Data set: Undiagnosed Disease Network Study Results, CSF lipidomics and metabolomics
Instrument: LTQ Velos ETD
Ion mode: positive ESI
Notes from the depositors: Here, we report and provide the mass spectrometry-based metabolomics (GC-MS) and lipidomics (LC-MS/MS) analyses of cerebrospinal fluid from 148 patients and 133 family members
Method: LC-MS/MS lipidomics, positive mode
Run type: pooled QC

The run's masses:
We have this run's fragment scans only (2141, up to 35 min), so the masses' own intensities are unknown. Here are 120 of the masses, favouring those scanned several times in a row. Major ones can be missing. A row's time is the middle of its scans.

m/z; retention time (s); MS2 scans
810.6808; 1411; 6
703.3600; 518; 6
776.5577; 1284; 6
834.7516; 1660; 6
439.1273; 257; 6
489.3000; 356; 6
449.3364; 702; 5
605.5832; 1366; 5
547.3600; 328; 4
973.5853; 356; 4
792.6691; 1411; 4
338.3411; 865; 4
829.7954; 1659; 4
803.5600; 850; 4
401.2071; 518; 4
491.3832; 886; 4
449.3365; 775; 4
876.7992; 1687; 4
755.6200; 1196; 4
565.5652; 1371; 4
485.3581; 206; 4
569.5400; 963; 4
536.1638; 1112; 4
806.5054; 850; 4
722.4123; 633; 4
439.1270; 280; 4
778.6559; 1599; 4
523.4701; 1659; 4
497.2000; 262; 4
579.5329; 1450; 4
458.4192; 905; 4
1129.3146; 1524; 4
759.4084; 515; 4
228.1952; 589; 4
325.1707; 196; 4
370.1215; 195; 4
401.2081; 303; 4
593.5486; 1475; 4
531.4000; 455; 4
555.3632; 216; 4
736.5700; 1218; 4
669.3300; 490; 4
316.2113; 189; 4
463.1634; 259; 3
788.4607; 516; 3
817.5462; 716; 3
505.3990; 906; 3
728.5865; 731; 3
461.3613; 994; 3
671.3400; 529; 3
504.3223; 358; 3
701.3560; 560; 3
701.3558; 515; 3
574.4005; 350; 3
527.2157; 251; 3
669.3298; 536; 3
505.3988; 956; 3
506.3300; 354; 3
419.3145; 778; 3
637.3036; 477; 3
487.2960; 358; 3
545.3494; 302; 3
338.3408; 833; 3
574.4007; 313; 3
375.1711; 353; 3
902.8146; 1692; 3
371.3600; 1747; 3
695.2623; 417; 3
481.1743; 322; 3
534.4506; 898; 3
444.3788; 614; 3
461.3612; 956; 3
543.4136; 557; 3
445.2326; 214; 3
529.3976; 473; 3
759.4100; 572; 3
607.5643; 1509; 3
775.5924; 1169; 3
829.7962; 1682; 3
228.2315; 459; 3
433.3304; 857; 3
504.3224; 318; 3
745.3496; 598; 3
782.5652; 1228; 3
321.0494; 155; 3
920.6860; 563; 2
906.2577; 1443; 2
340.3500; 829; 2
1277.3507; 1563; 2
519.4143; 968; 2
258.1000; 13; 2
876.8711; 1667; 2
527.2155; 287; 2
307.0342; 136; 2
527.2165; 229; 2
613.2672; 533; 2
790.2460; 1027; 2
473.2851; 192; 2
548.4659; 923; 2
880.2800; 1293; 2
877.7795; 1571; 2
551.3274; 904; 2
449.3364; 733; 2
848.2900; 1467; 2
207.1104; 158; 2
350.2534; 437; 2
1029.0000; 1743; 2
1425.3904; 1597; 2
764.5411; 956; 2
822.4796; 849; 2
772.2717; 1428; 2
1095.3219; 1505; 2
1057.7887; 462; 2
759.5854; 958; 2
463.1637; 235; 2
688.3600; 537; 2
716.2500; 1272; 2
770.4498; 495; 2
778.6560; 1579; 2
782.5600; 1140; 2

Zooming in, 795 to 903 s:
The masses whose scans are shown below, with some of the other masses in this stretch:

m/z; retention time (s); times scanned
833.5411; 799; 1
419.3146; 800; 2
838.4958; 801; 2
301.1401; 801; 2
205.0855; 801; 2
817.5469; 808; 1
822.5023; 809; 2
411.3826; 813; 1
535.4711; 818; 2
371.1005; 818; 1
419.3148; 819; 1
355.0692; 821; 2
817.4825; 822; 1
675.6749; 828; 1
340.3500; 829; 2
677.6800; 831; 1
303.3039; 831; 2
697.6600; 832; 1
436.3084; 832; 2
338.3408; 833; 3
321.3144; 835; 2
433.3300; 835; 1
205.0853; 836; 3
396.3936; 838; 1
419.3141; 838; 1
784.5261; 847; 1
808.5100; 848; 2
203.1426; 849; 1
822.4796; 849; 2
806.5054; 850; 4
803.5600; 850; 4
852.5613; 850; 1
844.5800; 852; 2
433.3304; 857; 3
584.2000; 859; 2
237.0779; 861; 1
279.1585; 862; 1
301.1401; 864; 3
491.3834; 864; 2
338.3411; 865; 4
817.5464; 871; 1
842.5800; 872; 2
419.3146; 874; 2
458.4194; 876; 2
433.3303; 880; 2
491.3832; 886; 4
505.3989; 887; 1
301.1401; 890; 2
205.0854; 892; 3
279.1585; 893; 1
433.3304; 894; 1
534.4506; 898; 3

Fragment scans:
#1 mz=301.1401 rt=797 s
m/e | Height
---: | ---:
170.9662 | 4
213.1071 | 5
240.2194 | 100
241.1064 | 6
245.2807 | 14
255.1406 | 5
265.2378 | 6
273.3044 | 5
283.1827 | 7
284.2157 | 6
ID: Best ion formula, uncertain: C16H22NaO4+. Another ion of the same compound would help confirm this.

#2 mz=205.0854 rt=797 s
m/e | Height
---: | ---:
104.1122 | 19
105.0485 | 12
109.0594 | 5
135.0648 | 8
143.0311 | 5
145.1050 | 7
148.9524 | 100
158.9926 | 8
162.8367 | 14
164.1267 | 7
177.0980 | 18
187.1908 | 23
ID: Best ion formula, uncertain: C12H13O3+. A better scan would help confirm this. Some main peaks are unassigned, so the spectrum may be mixed.

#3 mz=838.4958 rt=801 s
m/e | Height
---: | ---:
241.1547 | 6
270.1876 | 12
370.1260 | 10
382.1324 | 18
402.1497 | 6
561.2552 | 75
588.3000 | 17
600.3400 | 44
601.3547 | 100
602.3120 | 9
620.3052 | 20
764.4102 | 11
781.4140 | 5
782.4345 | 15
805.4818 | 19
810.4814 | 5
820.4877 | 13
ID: Neutral losses: H2O to 820.4877, C4H8 to 782.4345.

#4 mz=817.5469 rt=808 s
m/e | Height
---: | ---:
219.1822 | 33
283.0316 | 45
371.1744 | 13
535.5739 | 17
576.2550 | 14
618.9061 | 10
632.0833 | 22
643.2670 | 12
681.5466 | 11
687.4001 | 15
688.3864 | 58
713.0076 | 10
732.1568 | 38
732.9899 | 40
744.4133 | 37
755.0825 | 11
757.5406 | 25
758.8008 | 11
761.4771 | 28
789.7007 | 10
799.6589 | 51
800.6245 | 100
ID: Best ion formula, uncertain: C48H73N4O7+. Another ion of the same compound would help confirm this. Some main peaks are unassigned, so the spectrum may be mixed.

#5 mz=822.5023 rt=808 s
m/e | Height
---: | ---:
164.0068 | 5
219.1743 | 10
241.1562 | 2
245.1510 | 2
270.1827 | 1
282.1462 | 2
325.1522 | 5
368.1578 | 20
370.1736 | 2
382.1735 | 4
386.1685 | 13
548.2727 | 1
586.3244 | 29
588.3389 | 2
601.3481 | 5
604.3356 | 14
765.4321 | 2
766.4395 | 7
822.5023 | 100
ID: Ion C48H69N3NaO7+, likely [M+Na]+ of C48H69N3O7; structure open. (p = 0.89).
Peak formulas, by exact mass: m/z 164.0068 C4H3N3NaO3+; m/z 219.1743 C15H23O+; m/z 241.1562 C15H22NaO+; m/z 245.1510 C14H22NaO2+; m/z 270.1827 C16H25NNaO+; m/z 282.1462 C16H21NNaO2+; m/z 325.1522 C17H22N2NaO3+; m/z 368.1578 C18H23N3NaO4+; m/z 370.1736 C18H25N3NaO4+; m/z 382.1735 C19H25N3NaO4+; m/z 386.1685 C18H25N3NaO5+; m/z 548.2727 C29H39N3NaO6+; m/z 586.3244 C33H45N3NaO5+; m/z 588.3389 C33H47N3NaO5+; m/z 766.4395 C44H61N3NaO7+ loss of C4H8; m/z 822.5023 C48H69N3NaO7+ (precursor)
Candidates for C48H69N3O7 [M+Na]+, with the chance of each: CC(C)(C)c1cc(Cn2c(=O)n(Cc3cc(C(C)(C)C)c(O)c(C(C)(C)C)c3)c(=O)n(Cc3cc(C(C)(C)C)c(O)c(C(C)(C)CO)c3)c2=O)cc(C(C)(C)C)c1O (in silico) (0.07); CC(C)(C)c1cc(Cn2c(=O)n(Cc3cc(C(C)(C)C)c(O)c(C(C)(C)C)c3)c(=O)n(C(O)c3cc(C(C)(C)C)c(O)c(C(C)(C)C)c3)c2=O)cc(C(C)(C)C)c1O (in silico) (0.04); CC(C)(C)c1cc(Cn2c(=O)n(Cc3cc(C(C)(C)C)c(O)c(C(C)(C)C)c3)c(=O)n(Cc3cc(C(C)(C)C)c(O)c(C(C)(C)C)c3O)c2=O)cc(C(C)(C)C)c1O (in silico) (0.04); something else (0.85)

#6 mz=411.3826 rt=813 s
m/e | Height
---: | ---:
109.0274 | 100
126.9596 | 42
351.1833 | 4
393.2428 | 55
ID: Best ion formula, uncertain: C26H51O3+. A better scan would help confirm this.

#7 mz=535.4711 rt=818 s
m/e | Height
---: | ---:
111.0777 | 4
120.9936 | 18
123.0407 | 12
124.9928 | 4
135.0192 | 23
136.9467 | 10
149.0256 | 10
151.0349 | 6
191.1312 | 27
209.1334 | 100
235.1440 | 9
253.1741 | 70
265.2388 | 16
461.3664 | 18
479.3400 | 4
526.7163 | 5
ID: Composition C34H63O4+; not identified further. A better scan would help confirm this.

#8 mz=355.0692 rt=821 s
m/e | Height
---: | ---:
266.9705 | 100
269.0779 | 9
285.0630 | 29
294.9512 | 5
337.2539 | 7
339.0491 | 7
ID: Reads as siloxane background ion. A better scan would help confirm this. (p = 0.93)

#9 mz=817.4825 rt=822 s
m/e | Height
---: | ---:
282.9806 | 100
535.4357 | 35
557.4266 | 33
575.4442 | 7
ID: Composition C40H75NaO13P+; not identified further. A better scan would help confirm this.

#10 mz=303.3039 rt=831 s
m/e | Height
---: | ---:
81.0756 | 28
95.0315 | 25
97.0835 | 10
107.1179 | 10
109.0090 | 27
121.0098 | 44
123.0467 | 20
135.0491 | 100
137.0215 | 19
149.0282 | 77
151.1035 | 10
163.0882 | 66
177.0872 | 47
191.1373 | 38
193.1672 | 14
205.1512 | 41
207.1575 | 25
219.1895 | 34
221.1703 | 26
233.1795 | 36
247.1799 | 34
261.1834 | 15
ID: Composition C22H39+; not identified further. A better scan would help confirm this. Some main peaks are unassigned, so the spectrum may be mixed.

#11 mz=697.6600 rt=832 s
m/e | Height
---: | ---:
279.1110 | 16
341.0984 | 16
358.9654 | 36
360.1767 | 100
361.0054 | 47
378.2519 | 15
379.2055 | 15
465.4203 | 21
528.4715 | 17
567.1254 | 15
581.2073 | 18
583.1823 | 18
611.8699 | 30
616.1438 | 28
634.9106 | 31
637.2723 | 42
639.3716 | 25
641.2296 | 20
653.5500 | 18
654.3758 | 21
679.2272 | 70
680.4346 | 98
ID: Best ion formula, uncertain: C44H86N2NaO2+. Another ion of the same compound would help confirm this. Some main peaks are unassigned, so the spectrum may be mixed.

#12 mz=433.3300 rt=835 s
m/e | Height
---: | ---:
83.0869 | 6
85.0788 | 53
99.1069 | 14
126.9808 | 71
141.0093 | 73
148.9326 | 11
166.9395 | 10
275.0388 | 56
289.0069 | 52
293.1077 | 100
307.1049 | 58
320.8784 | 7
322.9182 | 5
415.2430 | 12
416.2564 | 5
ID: Best ion formula, uncertain: C27H45O4+. A better scan would help confirm this. Some main peaks are unassigned, so the spectrum may be mixed.

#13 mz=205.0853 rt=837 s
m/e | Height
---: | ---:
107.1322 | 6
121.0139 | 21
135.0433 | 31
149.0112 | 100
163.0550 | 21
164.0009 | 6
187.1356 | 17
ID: Composition C12H13O3+; not identified further. A better scan would help confirm this. Some main peaks are unassigned, so the spectrum may be mixed.

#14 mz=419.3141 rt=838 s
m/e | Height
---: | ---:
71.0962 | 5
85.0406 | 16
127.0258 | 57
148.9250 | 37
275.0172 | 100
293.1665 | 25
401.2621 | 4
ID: Best ion formula, uncertain: C26H43O4+. A better scan would help confirm this. Some main peaks are unassigned, so the spectrum may be mixed.

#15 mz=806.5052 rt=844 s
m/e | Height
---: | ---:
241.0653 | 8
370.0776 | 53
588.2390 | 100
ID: Best ion formula, uncertain: C48H69N3NaO6+. A better scan would help confirm this.

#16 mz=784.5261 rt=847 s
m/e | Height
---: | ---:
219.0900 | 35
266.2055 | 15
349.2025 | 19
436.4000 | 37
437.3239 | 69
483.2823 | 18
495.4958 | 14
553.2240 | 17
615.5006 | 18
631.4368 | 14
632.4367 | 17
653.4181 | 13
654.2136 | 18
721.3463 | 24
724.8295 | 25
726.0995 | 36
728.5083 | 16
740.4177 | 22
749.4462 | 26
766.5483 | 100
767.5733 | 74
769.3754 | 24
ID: Best ion formula, uncertain: C48H70N3O6+. Another ion of the same compound would help confirm this.

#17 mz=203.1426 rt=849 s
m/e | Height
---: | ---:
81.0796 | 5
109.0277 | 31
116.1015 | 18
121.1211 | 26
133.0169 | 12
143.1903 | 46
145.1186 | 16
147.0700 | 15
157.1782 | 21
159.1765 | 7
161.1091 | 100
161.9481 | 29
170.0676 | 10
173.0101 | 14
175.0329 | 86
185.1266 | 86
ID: Best ion formula, uncertain: C14H19O+. A better scan would help confirm this. Some main peaks are unassigned, so the spectrum may be mixed.

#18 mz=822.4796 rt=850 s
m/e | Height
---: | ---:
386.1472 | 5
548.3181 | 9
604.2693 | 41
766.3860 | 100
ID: Best ion formula, uncertain: C48H69KN3O6+. Another ion of the same compound would help confirm this. Some main peaks are unassigned, so the spectrum may be mixed.

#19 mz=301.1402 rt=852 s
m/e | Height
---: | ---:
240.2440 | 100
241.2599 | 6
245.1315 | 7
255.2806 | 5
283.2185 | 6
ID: Composition C16H22NaO4+; not identified further. Another ion of the same compound would help confirm this.

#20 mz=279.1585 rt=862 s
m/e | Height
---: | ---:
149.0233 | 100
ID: Ion C16H23O4+, likely [M+H]+ of C16H22O4; structure open. (p = 0.77). Class: Benzene and substituted derivatives.
Peak formulas, by exact mass: m/z 149.0233 C8H5O3+
Candidates for C16H22O4 [M+H]+, with the chance of each: Dibutyl phthalate, CCCCOC(=O)c1ccccc1C(=O)OCCCC (0.27); Diisobutyl phthalate, CC(C)COC(=O)c1ccccc1C(=O)OCC(C)C (0.08); Octyl hydrogen phthalate, CCCCCCCCOC(=O)c1ccccc1C(=O)O (0.07); something else (0.58)

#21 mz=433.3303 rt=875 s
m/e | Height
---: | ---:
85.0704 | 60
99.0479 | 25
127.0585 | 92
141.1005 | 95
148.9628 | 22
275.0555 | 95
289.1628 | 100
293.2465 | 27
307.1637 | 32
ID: Best ion formula, uncertain: C27H45O4+. A better scan would help confirm this. Some main peaks are unassigned, so the spectrum may be mixed.

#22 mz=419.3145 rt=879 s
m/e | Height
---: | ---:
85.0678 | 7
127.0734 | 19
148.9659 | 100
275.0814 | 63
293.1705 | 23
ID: Composition C26H43O4+; not identified further. A better scan would help confirm this. Some main peaks are unassigned, so the spectrum may be mixed.

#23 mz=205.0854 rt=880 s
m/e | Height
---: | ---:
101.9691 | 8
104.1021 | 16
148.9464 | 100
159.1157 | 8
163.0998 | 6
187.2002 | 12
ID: Composition C12H13O3+; not identified further. A better scan would help confirm this. Some main peaks are unassigned, so the spectrum may be mixed.

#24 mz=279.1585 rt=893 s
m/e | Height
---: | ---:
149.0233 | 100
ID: Ion C16H23O4+, likely [M+H]+ of C16H22O4; structure open. (p = 0.77). Class: Benzene and substituted derivatives.
Peak formulas, by exact mass: m/z 149.0233 C8H5O3+
Candidates for C16H22O4 [M+H]+, with the chance of each: Dibutyl phthalate, CCCCOC(=O)c1ccccc1C(=O)OCCCC (0.27); Diisobutyl phthalate, CC(C)COC(=O)c1ccccc1C(=O)OCC(C)C (0.08); Octyl hydrogen phthalate, CCCCCCCCOC(=O)c1ccccc1C(=O)O (0.07); something else (0.58)

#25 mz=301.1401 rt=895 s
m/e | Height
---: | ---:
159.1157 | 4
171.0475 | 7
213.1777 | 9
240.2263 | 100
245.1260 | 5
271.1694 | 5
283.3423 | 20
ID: Composition C16H22NaO4+; not identified further. Another ion of the same compound would help confirm this.

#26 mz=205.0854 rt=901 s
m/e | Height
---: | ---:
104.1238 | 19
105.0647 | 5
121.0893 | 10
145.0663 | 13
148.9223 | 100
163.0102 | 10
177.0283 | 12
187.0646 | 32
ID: Best ion formula, uncertain: C12H13O3+. A better scan would help confirm this. Some main peaks are unassigned, so the spectrum may be mixed.

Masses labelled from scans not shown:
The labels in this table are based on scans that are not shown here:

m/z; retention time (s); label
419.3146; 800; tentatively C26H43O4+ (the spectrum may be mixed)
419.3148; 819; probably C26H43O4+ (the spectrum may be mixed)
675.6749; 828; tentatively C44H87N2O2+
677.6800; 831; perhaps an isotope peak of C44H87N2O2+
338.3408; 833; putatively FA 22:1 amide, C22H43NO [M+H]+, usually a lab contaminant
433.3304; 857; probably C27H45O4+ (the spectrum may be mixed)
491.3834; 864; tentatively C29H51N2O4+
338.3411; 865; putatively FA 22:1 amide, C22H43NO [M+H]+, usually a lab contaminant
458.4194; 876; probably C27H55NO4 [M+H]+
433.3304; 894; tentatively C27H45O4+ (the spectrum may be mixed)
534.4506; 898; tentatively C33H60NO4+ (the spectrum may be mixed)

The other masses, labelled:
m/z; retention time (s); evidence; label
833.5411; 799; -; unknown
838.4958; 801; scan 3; unknown
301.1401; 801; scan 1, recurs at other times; tentatively C16H22NaO4+ (perhaps background, or a peak's tail)
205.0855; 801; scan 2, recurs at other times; tentatively C12H13O3+ (the spectrum may be mixed) (perhaps background, or a peak's tail)
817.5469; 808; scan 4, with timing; probably [M+NH4]+ of the molecule that gives 822.5023 (C48H69N3O7)
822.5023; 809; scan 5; probably C48H69N3O7 [M+Na]+
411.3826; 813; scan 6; tentatively C26H51O3+
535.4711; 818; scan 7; probably C34H63O4+
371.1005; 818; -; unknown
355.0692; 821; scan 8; probably a siloxane background ion
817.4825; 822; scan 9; probably C40H75NaO13P+
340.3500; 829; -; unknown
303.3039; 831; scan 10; probably C22H39+ (the spectrum may be mixed)
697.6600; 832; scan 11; tentatively C44H86N2NaO2+ (the spectrum may be mixed)
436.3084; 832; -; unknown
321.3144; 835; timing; probably [M+H-NH3]+ of the molecule that gives 338.3408 (putatively FA 22:1 amide), usually a lab contaminant
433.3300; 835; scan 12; tentatively C27H45O4+ (the spectrum may be mixed)
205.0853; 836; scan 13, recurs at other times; probably C12H13O3+ (the spectrum may be mixed) (perhaps background, or a peak's tail)
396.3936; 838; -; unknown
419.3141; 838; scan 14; tentatively C26H43O4+ (the spectrum may be mixed)
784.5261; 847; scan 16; tentatively C48H70N3O6+
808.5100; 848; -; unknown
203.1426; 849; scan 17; tentatively C14H19O+ (the spectrum may be mixed)
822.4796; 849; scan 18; tentatively C48H69KN3O6+ (the spectrum may be mixed)
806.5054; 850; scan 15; tentatively C48H69N3NaO6+
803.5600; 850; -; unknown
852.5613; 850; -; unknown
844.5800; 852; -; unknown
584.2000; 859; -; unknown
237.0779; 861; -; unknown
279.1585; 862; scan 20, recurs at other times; probably C16H22O4 [M+H]+ (perhaps background, or a peak's tail)
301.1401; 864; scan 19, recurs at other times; probably C16H22NaO4+ (perhaps background, or a peak's tail)
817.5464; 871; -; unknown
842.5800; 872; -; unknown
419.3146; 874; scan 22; probably C26H43O4+ (the spectrum may be mixed)
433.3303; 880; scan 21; tentatively C27H45O4+ (the spectrum may be mixed)
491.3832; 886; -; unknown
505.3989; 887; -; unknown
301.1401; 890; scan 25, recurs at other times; probably C16H22NaO4+ (perhaps background, or a peak's tail)
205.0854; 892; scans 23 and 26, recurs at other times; probably C12H13O3+ (the spectrum may be mixed) (perhaps background, or a peak's tail)
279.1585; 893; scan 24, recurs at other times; probably C16H22O4 [M+H]+ (perhaps background, or a peak's tail)

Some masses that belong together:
- At 809 s, 2 masses probably come from one molecule, C48H69N3O7: 822.5023 [M+Na]+ and 817.5469 [M+NH4]+.
- At 833 s, 2 masses probably come from one molecule, putatively FA 22:1 amide (C22H43NO), usually a lab contaminant: 338.3408 [M+H]+ and 321.3144 [M+H-NH3]+.